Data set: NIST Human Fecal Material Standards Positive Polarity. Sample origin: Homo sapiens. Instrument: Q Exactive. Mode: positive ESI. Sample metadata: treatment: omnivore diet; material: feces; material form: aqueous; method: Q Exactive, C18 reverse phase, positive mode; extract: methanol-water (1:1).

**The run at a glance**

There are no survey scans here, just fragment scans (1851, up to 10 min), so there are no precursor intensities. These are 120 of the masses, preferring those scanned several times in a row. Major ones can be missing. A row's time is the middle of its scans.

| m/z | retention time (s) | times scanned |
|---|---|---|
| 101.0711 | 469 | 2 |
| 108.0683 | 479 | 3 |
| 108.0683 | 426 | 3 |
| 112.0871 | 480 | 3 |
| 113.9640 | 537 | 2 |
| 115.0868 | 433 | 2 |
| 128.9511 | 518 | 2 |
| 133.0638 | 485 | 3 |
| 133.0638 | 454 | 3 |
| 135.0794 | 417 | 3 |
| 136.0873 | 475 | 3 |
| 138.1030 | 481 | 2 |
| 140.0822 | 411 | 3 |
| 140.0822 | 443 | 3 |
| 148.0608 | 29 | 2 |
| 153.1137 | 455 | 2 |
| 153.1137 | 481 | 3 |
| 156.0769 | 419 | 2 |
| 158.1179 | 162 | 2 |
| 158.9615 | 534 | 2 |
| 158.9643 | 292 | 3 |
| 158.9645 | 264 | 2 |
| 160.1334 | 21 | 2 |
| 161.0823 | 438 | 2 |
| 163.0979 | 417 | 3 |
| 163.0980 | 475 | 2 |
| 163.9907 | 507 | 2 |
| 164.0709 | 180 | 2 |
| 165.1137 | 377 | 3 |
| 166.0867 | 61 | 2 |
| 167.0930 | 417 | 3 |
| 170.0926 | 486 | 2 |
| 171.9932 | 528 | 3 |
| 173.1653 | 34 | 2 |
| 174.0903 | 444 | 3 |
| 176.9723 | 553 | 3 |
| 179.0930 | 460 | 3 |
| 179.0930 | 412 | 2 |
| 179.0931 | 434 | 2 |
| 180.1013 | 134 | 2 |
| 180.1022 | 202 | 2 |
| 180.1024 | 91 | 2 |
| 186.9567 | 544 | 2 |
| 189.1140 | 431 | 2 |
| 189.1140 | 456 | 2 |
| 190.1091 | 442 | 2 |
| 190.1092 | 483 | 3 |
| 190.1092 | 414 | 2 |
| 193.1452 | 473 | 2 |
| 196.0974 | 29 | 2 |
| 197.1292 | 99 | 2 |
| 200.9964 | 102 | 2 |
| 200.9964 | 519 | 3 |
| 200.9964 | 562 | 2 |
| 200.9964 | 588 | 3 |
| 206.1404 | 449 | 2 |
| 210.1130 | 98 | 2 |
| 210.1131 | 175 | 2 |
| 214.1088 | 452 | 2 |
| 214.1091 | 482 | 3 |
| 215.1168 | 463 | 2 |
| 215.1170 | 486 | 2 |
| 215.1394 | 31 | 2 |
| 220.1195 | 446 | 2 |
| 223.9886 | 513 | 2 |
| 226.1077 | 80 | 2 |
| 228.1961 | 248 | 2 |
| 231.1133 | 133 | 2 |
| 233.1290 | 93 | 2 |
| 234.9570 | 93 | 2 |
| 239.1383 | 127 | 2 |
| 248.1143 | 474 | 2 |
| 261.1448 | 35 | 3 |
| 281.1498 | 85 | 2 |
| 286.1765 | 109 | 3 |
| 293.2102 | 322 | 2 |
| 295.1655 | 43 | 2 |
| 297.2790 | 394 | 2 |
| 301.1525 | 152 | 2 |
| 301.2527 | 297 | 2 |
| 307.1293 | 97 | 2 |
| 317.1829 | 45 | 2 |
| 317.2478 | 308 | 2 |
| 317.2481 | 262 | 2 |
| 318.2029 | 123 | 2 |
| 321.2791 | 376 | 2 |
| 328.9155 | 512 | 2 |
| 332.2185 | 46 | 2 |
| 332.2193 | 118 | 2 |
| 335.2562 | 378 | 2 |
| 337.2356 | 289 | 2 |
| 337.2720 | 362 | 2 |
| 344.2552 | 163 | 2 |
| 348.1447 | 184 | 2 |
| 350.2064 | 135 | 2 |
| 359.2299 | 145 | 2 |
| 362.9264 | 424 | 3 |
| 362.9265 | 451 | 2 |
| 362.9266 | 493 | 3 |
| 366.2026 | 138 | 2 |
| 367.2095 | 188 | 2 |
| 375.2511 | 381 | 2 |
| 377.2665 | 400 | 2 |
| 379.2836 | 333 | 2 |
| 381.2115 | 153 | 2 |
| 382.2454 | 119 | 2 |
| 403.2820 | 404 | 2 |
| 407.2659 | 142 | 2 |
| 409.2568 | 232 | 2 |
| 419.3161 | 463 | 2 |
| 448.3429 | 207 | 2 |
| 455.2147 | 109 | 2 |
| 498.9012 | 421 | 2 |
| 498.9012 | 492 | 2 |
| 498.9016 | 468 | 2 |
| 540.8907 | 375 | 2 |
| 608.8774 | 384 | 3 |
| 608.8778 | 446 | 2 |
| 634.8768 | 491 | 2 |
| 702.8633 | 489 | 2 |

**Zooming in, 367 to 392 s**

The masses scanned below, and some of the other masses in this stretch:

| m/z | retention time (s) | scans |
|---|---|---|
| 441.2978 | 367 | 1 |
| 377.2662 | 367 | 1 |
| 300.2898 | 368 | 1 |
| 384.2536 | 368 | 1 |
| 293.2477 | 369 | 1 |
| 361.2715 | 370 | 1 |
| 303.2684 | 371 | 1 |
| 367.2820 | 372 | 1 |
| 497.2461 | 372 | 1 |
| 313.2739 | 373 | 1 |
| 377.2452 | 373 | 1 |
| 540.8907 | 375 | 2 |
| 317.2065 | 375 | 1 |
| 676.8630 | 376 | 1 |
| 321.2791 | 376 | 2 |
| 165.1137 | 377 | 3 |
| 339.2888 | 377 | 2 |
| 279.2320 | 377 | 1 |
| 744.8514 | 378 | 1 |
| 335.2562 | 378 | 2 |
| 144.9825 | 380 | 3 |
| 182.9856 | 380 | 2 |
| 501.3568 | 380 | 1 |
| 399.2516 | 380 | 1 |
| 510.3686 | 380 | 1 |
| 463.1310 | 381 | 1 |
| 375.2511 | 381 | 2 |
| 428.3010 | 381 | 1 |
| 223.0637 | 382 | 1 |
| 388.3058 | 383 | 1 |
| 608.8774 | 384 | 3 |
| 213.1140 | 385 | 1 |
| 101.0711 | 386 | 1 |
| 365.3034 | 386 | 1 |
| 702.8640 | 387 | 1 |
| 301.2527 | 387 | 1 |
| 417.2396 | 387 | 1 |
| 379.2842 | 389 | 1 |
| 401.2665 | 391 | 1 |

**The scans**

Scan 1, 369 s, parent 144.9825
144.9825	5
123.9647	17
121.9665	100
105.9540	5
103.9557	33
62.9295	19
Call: Reads as inorganic or metal-containing ion.

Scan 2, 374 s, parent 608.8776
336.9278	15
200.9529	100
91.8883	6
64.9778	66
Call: Reads as inorganic or metal-containing ion.

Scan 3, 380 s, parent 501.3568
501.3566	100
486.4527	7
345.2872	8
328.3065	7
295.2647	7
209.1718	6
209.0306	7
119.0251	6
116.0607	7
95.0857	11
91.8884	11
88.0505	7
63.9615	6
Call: Best ion formula, uncertain: C31H49O5+. This scan alone may not settle the call.

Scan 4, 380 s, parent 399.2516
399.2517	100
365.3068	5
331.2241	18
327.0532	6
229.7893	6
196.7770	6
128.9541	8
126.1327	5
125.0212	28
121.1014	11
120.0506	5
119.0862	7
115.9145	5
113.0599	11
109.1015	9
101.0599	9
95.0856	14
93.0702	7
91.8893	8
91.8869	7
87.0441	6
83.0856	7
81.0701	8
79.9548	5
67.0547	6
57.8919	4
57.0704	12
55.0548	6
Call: Best ion formula, uncertain: C23H36NaO4+.
Annotated peaks:
- m/z 399.2517 C23H36NaO4+ precursor
- m/z 331.2241 C19H32NaO3+
- m/z 125.0212 C4H6NaO3+
- m/z 121.1014 C9H13+
- m/z 119.0862 C9H11+
- m/z 113.0599 C6H9O2+
- m/z 109.1015 C8H13+
- m/z 101.0599 C5H9O2+
- m/z 95.0856 C7H11+
- m/z 93.0702 C7H9+
- m/z 87.0441 C4H7O2+
- m/z 83.0856 C6H11+
- m/z 81.0701 C6H9+
- m/z 67.0547 C5H7+
- m/z 57.0704 C4H9+
- m/z 55.0548 C4H7+

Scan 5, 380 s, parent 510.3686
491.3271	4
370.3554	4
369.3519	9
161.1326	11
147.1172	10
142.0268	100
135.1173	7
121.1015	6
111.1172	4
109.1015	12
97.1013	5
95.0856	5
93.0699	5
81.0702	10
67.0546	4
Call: [M+H]+ of C29H52NO4P; probably CC(C)CCCC(C)C1CCC2C3CC=C4CC(OP(=O)(O)OCCN)CCC4(C)C3CCC12C or a near isomer.
Possible structures for C29H52NO4P [M+H]+ (probability):
- CC(C)CCCC(C)C1CCC2C3CC=C4CC(OP(=O)(O)OCCN)CCC4(C)C3CCC12C 0.37
- not listed 0.63
Annotated peaks:
- m/z 369.3519 C27H45+
- m/z 161.1326 C12H17+
- m/z 147.1172 C11H15+
- m/z 142.0268 C2H9NO4P+
- m/z 135.1173 C10H15+
- m/z 121.1015 C9H13+
- m/z 111.1172 C8H15+
- m/z 109.1015 C8H13+
- m/z 97.1013 C7H13+
- m/z 95.0856 C7H11+
- m/z 93.0699 C7H9+
- m/z 81.0702 C6H9+
- m/z 67.0546 C5H7+

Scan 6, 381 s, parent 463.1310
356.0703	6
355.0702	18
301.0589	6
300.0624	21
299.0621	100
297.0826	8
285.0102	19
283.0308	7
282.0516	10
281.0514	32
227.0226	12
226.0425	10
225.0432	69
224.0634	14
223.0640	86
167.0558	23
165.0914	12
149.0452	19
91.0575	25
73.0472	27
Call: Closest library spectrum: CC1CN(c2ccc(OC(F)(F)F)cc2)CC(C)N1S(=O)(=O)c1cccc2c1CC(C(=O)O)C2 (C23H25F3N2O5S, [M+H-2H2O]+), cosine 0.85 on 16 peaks; too weak to name it.

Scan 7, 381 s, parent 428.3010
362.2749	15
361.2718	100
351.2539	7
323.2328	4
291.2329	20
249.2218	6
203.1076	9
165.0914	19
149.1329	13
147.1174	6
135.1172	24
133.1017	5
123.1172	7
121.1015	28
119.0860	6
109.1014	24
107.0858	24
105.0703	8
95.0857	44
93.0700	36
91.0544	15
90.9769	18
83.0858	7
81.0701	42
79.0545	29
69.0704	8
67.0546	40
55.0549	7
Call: Likely formula C23H38O6 ([M+NH4]+, ion C23H42NO6+). Likely class: Fatty Acyls.
Annotated peaks:
- m/z 351.2539 C21H35O4+
- m/z 291.2329 C19H31O2+
- m/z 249.2218 C17H29O+
- m/z 203.1076 C13H15O2+
- m/z 165.0914 C10H13O2+
- m/z 149.1329 C11H17+
- m/z 147.1174 C11H15+
- m/z 135.1172 C10H15+
- m/z 133.1017 C10H13+
- m/z 123.1172 C9H15+
- m/z 121.1015 C9H13+
- m/z 119.0860 C9H11+
- m/z 109.1014 C8H13+
- m/z 107.0858 C8H11+
- m/z 105.0703 C8H9+
- m/z 95.0857 C7H11+
- m/z 93.0700 C7H9+
- m/z 91.0544 C7H7+
- m/z 83.0858 C6H11+
- m/z 81.0701 C6H9+
- m/z 79.0545 C6H7+
- m/z 69.0704 C5H9+
- m/z 67.0546 C5H7+
- m/z 55.0549 C4H7+

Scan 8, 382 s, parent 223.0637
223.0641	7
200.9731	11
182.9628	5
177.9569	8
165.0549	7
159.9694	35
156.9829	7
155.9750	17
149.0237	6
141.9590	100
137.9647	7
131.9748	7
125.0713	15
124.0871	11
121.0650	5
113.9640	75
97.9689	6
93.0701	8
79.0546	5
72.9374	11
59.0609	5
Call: Reads as inorganic or metal-containing ion.

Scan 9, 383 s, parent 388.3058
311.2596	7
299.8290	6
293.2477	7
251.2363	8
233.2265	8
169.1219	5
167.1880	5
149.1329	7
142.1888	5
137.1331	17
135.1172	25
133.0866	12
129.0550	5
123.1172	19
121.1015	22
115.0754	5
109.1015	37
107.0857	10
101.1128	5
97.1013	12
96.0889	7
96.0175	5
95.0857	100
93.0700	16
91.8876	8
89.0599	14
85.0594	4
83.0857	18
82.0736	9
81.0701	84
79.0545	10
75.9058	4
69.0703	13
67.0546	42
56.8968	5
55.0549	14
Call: [M+NH4]+ of C21H38O5; a weak lead is 1,4r-diacetoxy-2r-hydroxy-n-heptadeca-16-ene, C=CCCCCCCCCCCCC(CC(O)COC(C)=O)OC(C)=O or something close to it. Likely class: Fatty Acyls.
Possible structures for C21H38O5 [M+NH4]+ (probability):
- 1,4r-diacetoxy-2r-hydroxy-n-heptadeca-16-ene, C=CCCCCCCCCCCCC(CC(O)COC(C)=O)OC(C)=O 0.23
- 1,2r-diacetoxy-4r-hydroxy-n-heptadeca-16-ene, C=CCCCCCCCCCCCC(O)CC(COC(C)=O)OC(C)=O 0.10
- [(2R,4R)-2-acetyloxy-1-hydroxyheptadec-16-en-4-yl] acetate, C=CCCCCCCCCCCCC(CC(CO)OC(C)=O)OC(C)=O 0.06
- not listed 0.61
Annotated peaks:
- m/z 311.2596 C19H35O3+
- m/z 293.2477 C19H33O2+
- m/z 169.1219 C10H17O2+
- m/z 149.1329 C11H17+
- m/z 137.1331 C10H17+
- m/z 135.1172 C10H15+
- m/z 129.0550 C6H9O3+
- m/z 123.1172 C9H15+
- m/z 121.1015 C9H13+
- m/z 115.0754 C6H11O2+
- m/z 109.1015 C8H13+
- m/z 107.0857 C8H11+
- m/z 97.1013 C7H13+
- m/z 95.0857 C7H11+
- m/z 93.0700 C7H9+
- m/z 83.0857 C6H11+
- m/z 81.0701 C6H9+
- m/z 79.0545 C6H7+
- m/z 69.0703 C5H9+
- m/z 67.0546 C5H7+
- m/z 55.0549 C4H7+

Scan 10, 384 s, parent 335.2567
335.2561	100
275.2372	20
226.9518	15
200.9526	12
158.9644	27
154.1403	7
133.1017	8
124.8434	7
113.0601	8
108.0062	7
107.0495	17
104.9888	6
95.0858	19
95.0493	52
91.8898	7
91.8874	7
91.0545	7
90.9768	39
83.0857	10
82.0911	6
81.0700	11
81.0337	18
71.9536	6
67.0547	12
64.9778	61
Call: Best ion formula, uncertain: C19H36NaO3+. This scan alone may not settle the call.

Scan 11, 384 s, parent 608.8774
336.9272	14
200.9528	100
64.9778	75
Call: Reads as inorganic or metal-containing ion.

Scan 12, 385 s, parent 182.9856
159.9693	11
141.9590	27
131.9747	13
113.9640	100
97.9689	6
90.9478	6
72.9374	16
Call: Reads as inorganic or metal-containing ion.

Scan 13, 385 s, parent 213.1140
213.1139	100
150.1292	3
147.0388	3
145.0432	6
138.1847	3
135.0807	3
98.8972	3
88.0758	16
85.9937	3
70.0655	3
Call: Fragments with one fitting formula: 135.0807 C9H11O+, 70.0655 C4H8N+. Often a marker: 70.0655 (proline immonium); isomers are possible.

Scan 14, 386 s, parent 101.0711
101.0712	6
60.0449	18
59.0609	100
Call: Likely formula C4H8N2O ([M+H]+, ion C4H9N2O+). Likely class: Carboxylic acids and derivatives.
Possible structures for C4H8N2O [M+H]+ (probability):
- N-(1-aminoethylidene)acetamide, CC(=O)N=C(C)N 0.20
- N-(methyliminomethyl)acetamide, CN=CNC(C)=O 0.05
- not listed 0.75
Annotated peaks:
- m/z 101.0712 C4H9N2O+ precursor
- m/z 60.0449 C2H6NO+
- m/z 59.0609 C2H7N2+

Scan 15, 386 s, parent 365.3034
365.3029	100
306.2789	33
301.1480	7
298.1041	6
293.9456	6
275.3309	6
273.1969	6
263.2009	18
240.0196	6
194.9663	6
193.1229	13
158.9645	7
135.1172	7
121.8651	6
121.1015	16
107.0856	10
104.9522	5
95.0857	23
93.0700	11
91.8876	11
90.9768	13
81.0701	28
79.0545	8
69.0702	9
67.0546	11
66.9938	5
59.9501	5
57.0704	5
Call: Fragments with one fitting formula: 135.1172 C10H15+, 121.1015 C9H13+, 107.0856 C8H11+, 95.0857 C7H11+, 93.0700 C7H9+, 81.0701 C6H9+, 79.0545 C6H7+, 69.0702 C5H9+, 67.0546 C5H7+, 57.0704 C4H9+.

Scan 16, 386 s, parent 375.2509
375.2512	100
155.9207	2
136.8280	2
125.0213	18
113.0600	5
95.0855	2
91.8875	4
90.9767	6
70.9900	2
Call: Best ion formula, uncertain: C21H36NaO4+.
Annotated peaks:
- m/z 375.2512 C21H36NaO4+ precursor
- m/z 125.0213 C4H6NaO3+
- m/z 113.0600 C6H9O2+
- m/z 95.0855 C7H11+

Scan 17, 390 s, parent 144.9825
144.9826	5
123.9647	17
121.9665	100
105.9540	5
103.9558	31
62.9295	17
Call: Reads as inorganic or metal-containing ion.

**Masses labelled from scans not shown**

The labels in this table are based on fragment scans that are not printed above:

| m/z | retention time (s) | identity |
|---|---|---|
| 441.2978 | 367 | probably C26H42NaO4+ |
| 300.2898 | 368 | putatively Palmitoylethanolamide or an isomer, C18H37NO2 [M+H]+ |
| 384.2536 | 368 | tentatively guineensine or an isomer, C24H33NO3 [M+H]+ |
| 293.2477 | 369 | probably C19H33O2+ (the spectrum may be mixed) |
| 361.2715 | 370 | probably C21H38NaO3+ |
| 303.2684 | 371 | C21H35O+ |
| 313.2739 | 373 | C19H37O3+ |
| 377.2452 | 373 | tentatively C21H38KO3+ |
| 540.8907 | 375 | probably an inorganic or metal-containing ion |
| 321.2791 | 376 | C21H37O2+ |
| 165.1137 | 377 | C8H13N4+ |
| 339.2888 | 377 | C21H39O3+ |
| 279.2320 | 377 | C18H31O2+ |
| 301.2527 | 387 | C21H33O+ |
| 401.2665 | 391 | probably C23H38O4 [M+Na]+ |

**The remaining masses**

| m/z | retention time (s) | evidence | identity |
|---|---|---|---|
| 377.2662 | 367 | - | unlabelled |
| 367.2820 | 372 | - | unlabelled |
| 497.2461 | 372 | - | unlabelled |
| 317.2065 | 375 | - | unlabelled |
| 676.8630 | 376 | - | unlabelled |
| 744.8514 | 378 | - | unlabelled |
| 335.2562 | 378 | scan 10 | tentatively C19H36NaO3+ |
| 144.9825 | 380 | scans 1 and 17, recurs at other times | probably an inorganic or metal-containing ion (perhaps background, or a peak's tail) |
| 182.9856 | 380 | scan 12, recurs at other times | probably an inorganic or metal-containing ion (perhaps background, or a peak's tail) |
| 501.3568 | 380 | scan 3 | tentatively C31H49O5+ |
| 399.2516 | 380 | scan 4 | tentatively C23H36NaO4+ |
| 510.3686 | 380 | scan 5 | likely CC(C)CCCC(C)C1CCC2C3CC=C4CC(OP(=O)(O)OCCN)CCC4(C)C3CCC12C or an isomer, C29H52NO4P [M+H]+ |
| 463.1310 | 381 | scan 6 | unlabelled |
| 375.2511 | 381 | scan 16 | tentatively C21H36NaO4+ |
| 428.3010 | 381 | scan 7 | probably C23H38O6 [M+NH4]+ |
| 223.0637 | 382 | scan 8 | probably an inorganic or metal-containing ion |
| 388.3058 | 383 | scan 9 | tentatively 1,4r-diacetoxy-2r-hydroxy-n-heptadeca-16-ene or an isomer, C21H38O5 [M+NH4]+ |
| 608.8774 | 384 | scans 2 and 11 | probably an inorganic or metal-containing ion |
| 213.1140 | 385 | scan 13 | unlabelled |
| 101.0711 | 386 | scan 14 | probably C4H8N2O [M+H]+ |
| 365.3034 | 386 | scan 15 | unlabelled |
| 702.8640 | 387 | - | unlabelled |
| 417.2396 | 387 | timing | probably [M+K]+ of the molecule that gives 401.2665 (C23H38O4) |
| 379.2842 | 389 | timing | probably [M+H]+ of the molecule that gives 401.2665 (C23H38O4) |

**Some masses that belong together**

- At 391 s, 3 masses probably come from one molecule, C23H38O4: 401.2665 [M+Na]+, 379.2842 [M+H]+ and 417.2396 [M+K]+.